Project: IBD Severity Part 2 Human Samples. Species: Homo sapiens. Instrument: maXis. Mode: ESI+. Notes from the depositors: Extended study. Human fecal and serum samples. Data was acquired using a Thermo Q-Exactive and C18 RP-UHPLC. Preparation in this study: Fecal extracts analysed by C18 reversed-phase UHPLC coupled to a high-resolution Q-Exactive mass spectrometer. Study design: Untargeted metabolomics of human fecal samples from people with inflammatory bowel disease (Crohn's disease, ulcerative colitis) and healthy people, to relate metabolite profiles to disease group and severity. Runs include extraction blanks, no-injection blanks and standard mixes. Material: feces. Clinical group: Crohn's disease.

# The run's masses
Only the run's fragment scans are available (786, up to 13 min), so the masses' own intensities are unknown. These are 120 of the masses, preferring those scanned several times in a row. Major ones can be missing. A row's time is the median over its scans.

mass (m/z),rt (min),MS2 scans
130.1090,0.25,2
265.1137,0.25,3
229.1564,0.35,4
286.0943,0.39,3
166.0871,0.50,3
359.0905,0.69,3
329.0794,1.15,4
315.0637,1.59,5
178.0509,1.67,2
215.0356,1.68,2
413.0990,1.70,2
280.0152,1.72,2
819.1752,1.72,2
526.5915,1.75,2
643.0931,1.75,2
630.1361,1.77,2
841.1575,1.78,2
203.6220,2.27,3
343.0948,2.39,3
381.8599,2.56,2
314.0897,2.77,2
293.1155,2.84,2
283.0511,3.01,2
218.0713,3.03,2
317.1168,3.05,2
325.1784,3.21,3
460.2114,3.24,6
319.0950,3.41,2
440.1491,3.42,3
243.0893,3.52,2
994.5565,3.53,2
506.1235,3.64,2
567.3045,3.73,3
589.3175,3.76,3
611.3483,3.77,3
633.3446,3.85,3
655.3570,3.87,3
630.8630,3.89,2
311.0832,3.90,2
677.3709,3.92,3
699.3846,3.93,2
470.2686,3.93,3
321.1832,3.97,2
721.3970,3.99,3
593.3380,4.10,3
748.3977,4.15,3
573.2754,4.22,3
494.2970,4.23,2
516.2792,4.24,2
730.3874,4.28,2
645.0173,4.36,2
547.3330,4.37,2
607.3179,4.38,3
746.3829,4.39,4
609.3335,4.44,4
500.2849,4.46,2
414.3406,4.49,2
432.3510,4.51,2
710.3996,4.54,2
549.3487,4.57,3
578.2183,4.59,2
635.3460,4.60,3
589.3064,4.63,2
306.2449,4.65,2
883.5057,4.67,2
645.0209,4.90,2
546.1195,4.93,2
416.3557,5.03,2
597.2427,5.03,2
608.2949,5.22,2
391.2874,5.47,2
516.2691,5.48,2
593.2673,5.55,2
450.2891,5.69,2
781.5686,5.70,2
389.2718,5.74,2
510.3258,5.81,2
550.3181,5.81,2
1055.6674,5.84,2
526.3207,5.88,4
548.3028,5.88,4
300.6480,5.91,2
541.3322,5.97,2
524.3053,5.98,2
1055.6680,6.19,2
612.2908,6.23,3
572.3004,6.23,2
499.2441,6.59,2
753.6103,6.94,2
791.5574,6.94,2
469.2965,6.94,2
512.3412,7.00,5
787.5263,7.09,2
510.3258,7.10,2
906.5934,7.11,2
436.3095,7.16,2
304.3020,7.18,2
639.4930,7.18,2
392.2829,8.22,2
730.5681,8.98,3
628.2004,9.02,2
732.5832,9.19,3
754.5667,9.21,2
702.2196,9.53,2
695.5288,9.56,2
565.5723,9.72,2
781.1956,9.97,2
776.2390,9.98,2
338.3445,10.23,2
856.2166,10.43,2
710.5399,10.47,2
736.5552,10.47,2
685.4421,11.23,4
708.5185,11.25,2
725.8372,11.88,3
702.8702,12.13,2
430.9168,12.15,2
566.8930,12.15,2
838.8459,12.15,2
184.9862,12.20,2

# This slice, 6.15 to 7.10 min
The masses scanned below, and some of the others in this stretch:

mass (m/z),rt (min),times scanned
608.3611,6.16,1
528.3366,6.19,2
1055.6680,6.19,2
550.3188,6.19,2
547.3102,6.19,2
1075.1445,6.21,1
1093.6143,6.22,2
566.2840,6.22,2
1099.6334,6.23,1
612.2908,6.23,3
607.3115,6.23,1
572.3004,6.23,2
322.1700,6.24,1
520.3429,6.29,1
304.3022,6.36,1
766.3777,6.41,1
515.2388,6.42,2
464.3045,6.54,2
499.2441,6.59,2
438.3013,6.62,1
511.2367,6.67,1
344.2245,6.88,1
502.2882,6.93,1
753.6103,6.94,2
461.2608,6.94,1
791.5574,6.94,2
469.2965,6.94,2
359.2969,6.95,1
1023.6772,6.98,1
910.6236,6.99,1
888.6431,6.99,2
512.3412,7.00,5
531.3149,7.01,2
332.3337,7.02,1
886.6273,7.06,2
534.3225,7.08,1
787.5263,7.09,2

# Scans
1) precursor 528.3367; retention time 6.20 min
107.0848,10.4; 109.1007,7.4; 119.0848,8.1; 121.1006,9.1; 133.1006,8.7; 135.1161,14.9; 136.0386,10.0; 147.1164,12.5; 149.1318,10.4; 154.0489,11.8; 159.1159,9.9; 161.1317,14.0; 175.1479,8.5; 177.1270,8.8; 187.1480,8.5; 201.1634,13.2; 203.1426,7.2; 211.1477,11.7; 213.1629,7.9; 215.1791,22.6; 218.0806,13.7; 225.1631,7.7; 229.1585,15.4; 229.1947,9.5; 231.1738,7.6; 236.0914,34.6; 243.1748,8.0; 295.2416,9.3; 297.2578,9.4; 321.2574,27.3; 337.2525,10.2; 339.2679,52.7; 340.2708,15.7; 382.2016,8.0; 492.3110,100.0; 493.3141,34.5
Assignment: Composition C31H46NO6+; not identified further. Confidence 0.98.
Peaks:
321.2574: C24H33+
295.2416: C22H31+
236.0914: C12H14NO4+
231.1738: C16H23O+
229.1947: C17H25+
229.1585: C16H21O+
225.1631: C17H21+
218.0806: C12H12NO3+
215.1791: C16H23+
213.1629: C16H21+
211.1477: C16H19+
203.1426: C14H19O+
201.1634: C15H21+
177.1270: C12H17O+
175.1479: C13H19+
161.1317: C12H17+
159.1159: C12H15+
154.0489: C7H8NO3+
149.1318: C11H17+
147.1164: C11H15+
136.0386: C7H6NO2+
135.1161: C10H15+
133.1006: C10H13+
121.1006: C9H13+
119.0848: C9H11+
109.1007: C8H13+
107.0848: C8H11+

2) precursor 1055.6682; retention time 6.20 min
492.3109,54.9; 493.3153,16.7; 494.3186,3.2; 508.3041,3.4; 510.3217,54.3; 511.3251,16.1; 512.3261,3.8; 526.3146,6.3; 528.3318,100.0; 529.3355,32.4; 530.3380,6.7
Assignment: Tentative composition C62H91N2O12+.

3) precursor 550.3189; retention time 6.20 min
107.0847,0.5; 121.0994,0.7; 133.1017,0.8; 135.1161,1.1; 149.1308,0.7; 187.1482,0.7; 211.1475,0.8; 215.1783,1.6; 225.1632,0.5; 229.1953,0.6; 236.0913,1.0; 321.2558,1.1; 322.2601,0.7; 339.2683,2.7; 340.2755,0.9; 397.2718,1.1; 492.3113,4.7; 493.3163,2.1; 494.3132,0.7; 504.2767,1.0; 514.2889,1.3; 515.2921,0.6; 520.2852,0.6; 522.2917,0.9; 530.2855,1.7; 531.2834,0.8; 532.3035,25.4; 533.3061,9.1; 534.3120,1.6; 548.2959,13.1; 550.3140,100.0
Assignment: Likely formula C31H45NO6 ([M+Na]+, ion C31H45NNaO6+).

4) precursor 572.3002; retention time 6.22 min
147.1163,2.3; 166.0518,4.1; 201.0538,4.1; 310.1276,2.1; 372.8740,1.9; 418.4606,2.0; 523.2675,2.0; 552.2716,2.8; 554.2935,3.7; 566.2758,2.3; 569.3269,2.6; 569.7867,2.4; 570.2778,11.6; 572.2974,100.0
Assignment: Comes out with scan 3, and together they fit one molecule, C31H45NO6, as [M+Na]+ there and [M+2Na-H]+ here. Going by this scan only: Small ions: 147.1163 C11H15+. Ranked ion formulas (unconfirmed): C30H42N3O8+ 0.27. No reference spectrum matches.

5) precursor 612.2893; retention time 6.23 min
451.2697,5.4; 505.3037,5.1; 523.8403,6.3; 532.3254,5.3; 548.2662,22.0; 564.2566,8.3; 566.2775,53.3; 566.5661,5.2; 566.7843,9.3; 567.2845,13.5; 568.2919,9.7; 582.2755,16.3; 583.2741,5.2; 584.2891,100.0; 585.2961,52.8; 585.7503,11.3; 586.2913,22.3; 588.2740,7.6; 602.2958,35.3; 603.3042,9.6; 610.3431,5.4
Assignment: Precursor loses CH2O2 to 566.2775, CH2O2 + H2O to 548.2662. No confident formula. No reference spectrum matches.

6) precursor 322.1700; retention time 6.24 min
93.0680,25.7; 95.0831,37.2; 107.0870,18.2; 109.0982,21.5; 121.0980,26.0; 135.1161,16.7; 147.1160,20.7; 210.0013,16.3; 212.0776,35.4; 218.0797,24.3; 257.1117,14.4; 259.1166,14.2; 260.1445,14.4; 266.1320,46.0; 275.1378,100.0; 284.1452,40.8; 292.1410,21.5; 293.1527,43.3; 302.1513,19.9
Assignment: No confident formula. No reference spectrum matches.

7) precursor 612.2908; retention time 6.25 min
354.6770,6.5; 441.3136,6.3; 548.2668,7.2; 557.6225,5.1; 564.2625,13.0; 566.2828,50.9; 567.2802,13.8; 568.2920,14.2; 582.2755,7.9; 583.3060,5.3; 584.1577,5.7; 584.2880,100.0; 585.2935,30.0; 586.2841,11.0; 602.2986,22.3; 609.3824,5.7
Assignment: Precursor loses CO to 584.2880, CO2 to 568.2920. No confident formula. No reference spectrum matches.

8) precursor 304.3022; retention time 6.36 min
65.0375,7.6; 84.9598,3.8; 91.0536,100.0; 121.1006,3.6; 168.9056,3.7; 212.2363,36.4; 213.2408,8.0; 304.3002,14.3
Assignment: Composition C21H38N+; not identified further. Confidence 1.00.
Peaks:
304.3002: C21H38N+ (precursor)
212.2363: C14H30N+ (C7H8 lost)
91.0536: C7H7+
65.0375: C5H5+

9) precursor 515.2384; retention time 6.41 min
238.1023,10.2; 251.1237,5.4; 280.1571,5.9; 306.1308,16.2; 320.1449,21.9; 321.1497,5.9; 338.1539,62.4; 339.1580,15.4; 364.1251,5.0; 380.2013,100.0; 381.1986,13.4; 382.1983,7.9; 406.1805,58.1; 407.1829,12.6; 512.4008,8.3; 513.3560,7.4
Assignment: Likely formula C31H31FN2O4 ([M+H]+, ion C31H32FN2O4+). Confidence 0.82.
Peaks:
406.1805: C25H25FNO3+
382.1983: C23H28NO4+
381.1986: C28H26F+
380.2013: C24H27FNO2+
338.1539: C21H21FNO2+
238.1023: C16H13FN+
Structure candidates for C31H31FN2O4 [M+H]+, most likely first:
0.16 CC(C)c1c(C(=O)Nc2ccc(O)cc2)c(-c2ccccc2)c(-c2ccc(F)cc2)n1CCCCC(=O)O (in silico)
0.84 not listed

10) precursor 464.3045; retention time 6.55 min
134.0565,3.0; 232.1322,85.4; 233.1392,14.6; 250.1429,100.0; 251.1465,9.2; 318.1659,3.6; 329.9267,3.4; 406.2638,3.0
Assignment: Ranked ion formulas (unconfirmed): C26H42NO6+ 0.77. Top candidate: [M+H]+ of C26H41NO6. Assuming C26H42NO6+: fragment formulas: 250.1429 C14H20NO3+, 232.1322 C14H18NO2+. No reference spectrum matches.

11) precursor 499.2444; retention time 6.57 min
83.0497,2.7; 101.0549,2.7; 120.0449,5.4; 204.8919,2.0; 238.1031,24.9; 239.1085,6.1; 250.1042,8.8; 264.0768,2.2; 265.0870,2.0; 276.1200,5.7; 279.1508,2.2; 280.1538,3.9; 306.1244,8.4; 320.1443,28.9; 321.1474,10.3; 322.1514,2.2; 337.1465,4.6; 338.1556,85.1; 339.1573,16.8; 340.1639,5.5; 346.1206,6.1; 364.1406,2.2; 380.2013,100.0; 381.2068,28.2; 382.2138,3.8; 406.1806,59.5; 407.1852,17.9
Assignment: [M+H]+ of C31H31FN2O3, probably CC(C)c1c(C(=O)Nc2ccccc2)c(-c2ccccc2)c(-c2ccc(F)cc2)n1CCCCC(=O)O.

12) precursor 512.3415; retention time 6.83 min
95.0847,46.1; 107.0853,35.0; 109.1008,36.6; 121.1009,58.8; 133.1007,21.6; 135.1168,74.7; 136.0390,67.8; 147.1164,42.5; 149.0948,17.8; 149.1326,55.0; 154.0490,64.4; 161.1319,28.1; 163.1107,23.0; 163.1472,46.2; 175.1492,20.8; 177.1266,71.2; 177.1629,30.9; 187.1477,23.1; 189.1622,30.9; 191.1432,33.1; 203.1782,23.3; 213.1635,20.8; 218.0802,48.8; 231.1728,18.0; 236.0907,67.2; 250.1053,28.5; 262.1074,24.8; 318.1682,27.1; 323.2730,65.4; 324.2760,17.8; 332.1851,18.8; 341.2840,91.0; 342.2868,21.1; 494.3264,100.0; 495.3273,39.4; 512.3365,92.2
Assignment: Likely formula C31H45NO5 ([M+H]+, ion C31H46NO5+). Confidence 0.97. Likely class: Steroids and steroid derivatives.
Peaks:
512.3365: C31H46NO5+ (precursor)
332.1851: C19H26NO4+
323.2730: C24H35+
318.1682: C18H24NO4+
250.1053: C13H16NO4+
236.0907: C12H14NO4+
231.1728: C16H23O+
218.0802: C12H12NO3+
213.1635: C16H21+
203.1782: C15H23+
189.1622: C14H21+
187.1477: C14H19+
177.1629: C13H21+
177.1266: C12H17O+
163.1472: C12H19+
163.1107: C11H15O+
161.1319: C12H17+
154.0490: C7H8NO3+
149.0948: C10H13O+
147.1164: C11H15+
136.0390: C7H6NO2+
135.1168: C10H15+
133.1007: C10H13+
121.1009: C9H13+
109.1008: C8H13+
107.0853: C8H11+
95.0847: C7H11+
Structure candidates for C31H45NO5 [M+H]+, most likely first:
0.20 CC(CCC(=O)Nc1ccc(O)c(C(=O)O)c1)C1CCC2C3CCC4CC(O)CCC4(C)C3CCC12C (in silico)
0.05 CC(CCC(=O)Nc1ccc(O)c(C(=O)O)c1)C1CCC2C3C(O)CC4CCCCC4(C)C3CCC12C
0.75 not listed

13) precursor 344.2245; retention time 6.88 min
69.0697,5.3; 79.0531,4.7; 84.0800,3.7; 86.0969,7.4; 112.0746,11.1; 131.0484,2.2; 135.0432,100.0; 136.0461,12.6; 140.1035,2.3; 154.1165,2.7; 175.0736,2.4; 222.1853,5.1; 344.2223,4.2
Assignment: Neutral formula C21H29NO3 ([M+H]+); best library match Piperolein B, SMILES O1COc2ccc(C=CCCCCCCC(=O)N3CCCCC3)cc21. Isomers are not excluded.
Peaks:
344.2223: C21H30NO3+ (precursor)
135.0432: C8H7O2+
131.0484: C9H7O+
112.0746: C6H10NO+ from *C(=O)N1CCCCC1
84.0800: C5H10N+ tetrahydropyridinium (piperidine type)
79.0531: C6H7+

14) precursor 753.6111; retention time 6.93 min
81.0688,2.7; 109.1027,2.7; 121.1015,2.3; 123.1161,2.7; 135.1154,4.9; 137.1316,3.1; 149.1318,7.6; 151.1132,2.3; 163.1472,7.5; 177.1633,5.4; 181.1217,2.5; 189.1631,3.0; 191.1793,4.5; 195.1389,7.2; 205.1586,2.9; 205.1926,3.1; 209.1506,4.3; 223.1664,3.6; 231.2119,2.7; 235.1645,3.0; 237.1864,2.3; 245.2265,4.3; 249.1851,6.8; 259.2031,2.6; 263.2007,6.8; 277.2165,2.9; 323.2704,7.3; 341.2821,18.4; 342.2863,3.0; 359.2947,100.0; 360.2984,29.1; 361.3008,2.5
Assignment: Small ions: 163.1472 C12H19+, 149.1318 C11H17+. No confident formula. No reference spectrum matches.

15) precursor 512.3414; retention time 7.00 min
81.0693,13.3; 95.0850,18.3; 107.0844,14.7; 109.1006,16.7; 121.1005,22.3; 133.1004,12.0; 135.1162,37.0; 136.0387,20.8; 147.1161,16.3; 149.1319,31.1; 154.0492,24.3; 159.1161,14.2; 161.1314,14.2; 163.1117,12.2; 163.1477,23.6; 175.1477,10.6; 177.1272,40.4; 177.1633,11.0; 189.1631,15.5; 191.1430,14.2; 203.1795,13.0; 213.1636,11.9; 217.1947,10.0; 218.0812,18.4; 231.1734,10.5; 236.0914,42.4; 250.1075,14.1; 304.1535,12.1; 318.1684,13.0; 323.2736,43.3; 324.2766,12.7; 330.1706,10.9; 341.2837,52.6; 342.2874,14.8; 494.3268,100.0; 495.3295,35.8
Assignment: Composition C31H46NO5+; not identified further. Confidence 0.98.
Peaks:
318.1684: C18H24NO4+
304.1535: C17H22NO4+
236.0914: C12H14NO4+
231.1734: C16H23O+
217.1947: C16H25+
213.1636: C16H21+
189.1631: C14H21+
177.1633: C13H21+
177.1272: C12H17O+
175.1477: C13H19+
163.1477: C12H19+
163.1117: C11H15O+
161.1314: C12H17+
159.1161: C12H15+
154.0492: C7H8NO3+
149.1319: C11H17+
147.1161: C11H15+
136.0387: C7H6NO2+
135.1162: C10H15+
133.1004: C10H13+
121.1005: C9H13+
109.1006: C8H13+
107.0844: C8H11+
95.0850: C7H11+
81.0693: C6H9+

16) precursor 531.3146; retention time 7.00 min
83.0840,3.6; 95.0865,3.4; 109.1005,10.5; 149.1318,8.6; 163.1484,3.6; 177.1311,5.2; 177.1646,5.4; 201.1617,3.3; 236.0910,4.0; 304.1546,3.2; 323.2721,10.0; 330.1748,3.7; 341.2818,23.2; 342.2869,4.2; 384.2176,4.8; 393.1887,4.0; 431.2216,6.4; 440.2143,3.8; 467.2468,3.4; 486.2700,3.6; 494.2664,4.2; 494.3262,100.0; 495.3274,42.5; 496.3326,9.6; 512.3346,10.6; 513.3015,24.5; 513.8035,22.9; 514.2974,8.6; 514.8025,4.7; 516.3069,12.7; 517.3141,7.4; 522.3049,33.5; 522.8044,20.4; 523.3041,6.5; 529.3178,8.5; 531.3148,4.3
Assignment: Small ions: 149.1318 C11H17+, 109.1005 C8H13+. No confident formula. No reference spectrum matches.

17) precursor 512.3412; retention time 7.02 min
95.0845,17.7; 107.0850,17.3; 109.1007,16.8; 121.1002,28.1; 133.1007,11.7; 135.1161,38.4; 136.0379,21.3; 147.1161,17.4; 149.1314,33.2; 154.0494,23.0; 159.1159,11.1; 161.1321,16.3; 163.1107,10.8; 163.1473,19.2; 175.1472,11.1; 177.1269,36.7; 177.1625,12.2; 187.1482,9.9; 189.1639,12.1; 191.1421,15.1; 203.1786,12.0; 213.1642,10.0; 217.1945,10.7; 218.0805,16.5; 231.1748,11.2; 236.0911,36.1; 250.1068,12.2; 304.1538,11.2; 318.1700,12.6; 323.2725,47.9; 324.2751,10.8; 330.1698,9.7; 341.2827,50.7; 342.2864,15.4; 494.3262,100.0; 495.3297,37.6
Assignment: Composition C31H46NO5+; not identified further. Confidence 0.98. Likely class: Steroids and steroid derivatives.
Peaks:
341.2827: C24H37O+
323.2725: C24H35+
304.1538: C17H22NO4+
250.1068: C13H16NO4+
236.0911: C12H14NO4+
218.0805: C12H12NO3+
217.1945: C16H25+
203.1786: C15H23+
191.1421: C13H19O+
177.1625: C13H21+
177.1269: C12H17O+
175.1472: C13H19+
163.1473: C12H19+
163.1107: C11H15O+
161.1321: C12H17+
159.1159: C12H15+
154.0494: C7H8NO3+
149.1314: C11H17+
147.1161: C11H15+
136.0379: C7H6NO2+
135.1161: C10H15+
133.1007: C10H13+
121.1002: C9H13+
109.1007: C8H13+
107.0850: C8H11+
95.0845: C7H11+

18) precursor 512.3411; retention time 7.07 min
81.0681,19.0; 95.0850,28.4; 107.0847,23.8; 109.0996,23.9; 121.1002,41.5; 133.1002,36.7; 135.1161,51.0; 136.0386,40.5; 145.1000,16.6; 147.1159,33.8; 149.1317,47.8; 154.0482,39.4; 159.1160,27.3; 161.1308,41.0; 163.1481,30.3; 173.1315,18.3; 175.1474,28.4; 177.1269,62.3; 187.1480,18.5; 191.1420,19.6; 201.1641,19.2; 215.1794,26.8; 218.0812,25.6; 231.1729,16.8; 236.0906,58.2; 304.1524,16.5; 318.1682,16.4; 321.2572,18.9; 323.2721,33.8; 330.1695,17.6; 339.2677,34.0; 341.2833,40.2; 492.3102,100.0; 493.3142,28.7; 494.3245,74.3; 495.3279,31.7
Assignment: Composition C31H46NO5+; not identified further. Confidence 0.98.
Peaks:
494.3245: C31H44NO4+ (H2O lost)
341.2833: C24H37O+
339.2677: C24H35O+
330.1695: C19H24NO4+
323.2721: C24H35+
321.2572: C24H33+
318.1682: C18H24NO4+
304.1524: C17H22NO4+
236.0906: C12H14NO4+
231.1729: C16H23O+
191.1420: C13H19O+
177.1269: C12H17O+
175.1474: C13H19+
173.1315: C13H17+
163.1481: C12H19+
161.1308: C12H17+
159.1160: C12H15+
154.0482: C7H8NO3+
149.1317: C11H17+
147.1159: C11H15+
145.1000: C11H13+
136.0386: C7H6NO2+
135.1161: C10H15+
133.1002: C10H13+
121.1002: C9H13+
109.0996: C8H13+
107.0847: C8H11+
95.0850: C7H11+

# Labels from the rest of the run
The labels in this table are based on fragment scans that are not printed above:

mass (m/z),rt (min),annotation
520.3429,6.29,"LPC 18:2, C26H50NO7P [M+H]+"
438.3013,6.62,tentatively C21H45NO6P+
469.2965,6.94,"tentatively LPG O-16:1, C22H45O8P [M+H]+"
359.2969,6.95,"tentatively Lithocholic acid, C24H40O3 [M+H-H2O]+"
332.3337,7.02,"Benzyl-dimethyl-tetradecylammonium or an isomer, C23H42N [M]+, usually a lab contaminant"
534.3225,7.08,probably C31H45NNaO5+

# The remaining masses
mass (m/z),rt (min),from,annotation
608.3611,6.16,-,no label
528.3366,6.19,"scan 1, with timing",probably [M+H]+ of the molecule that gives 550.3188 (C31H45NO6)
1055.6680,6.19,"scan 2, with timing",probably [2M+H]+ of the molecule that gives 550.3188 (C31H45NO6)
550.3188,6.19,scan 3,probably C31H45NO6 [M+Na]+
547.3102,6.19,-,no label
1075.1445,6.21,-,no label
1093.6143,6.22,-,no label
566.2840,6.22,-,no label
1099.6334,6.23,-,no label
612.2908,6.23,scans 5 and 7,no label
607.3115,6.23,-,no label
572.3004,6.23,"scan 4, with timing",probably [M+2Na-H]+ of the molecule that gives 550.3188 (C31H45NO6)
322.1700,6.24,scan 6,no label
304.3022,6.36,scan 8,C21H38N+
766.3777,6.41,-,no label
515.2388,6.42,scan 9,probably C31H31FN2O4 [M+H]+
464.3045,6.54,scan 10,no label
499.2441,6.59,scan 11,"likely CC(C)c1c(C(=O)Nc2ccccc2)c(-c2ccccc2)c(-c2ccc(F)cc2)n1CCCCC(=O)O, C31H31FN2O3 [M+H]+"
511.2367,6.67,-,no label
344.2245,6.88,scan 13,"putatively Piperolein B, C21H29NO3 [M+H]+"
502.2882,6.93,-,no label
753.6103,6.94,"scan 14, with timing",probably [2M+H]+ of the molecule that gives 359.2969 (tentatively Lithocholic acid)
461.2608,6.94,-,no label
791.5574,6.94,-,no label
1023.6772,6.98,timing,probably [2M+H]+ of the molecule that gives 512.3412 (C31H45NO5)
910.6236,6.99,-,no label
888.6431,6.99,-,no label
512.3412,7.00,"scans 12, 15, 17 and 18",probably C31H45NO5 [M+H]+
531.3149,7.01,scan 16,no label
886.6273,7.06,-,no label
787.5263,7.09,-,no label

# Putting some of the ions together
- At 6.19 min, 4 masses probably come from one molecule, C31H45NO6: 550.3188 [M+Na]+, 528.3366 [M+H]+, 572.3004 [M+2Na-H]+ and 1055.6680 [2M+H]+.
- At 6.95 min, 2 masses probably come from one molecule, tentatively Lithocholic acid (C24H40O3): 359.2969 [M+H-H2O]+ and 753.6103 [2M+H]+.
- At 7.00 min, 2 masses probably come from one molecule, C31H45NO5: 512.3412 [M+H]+ and 1023.6772 [2M+H]+.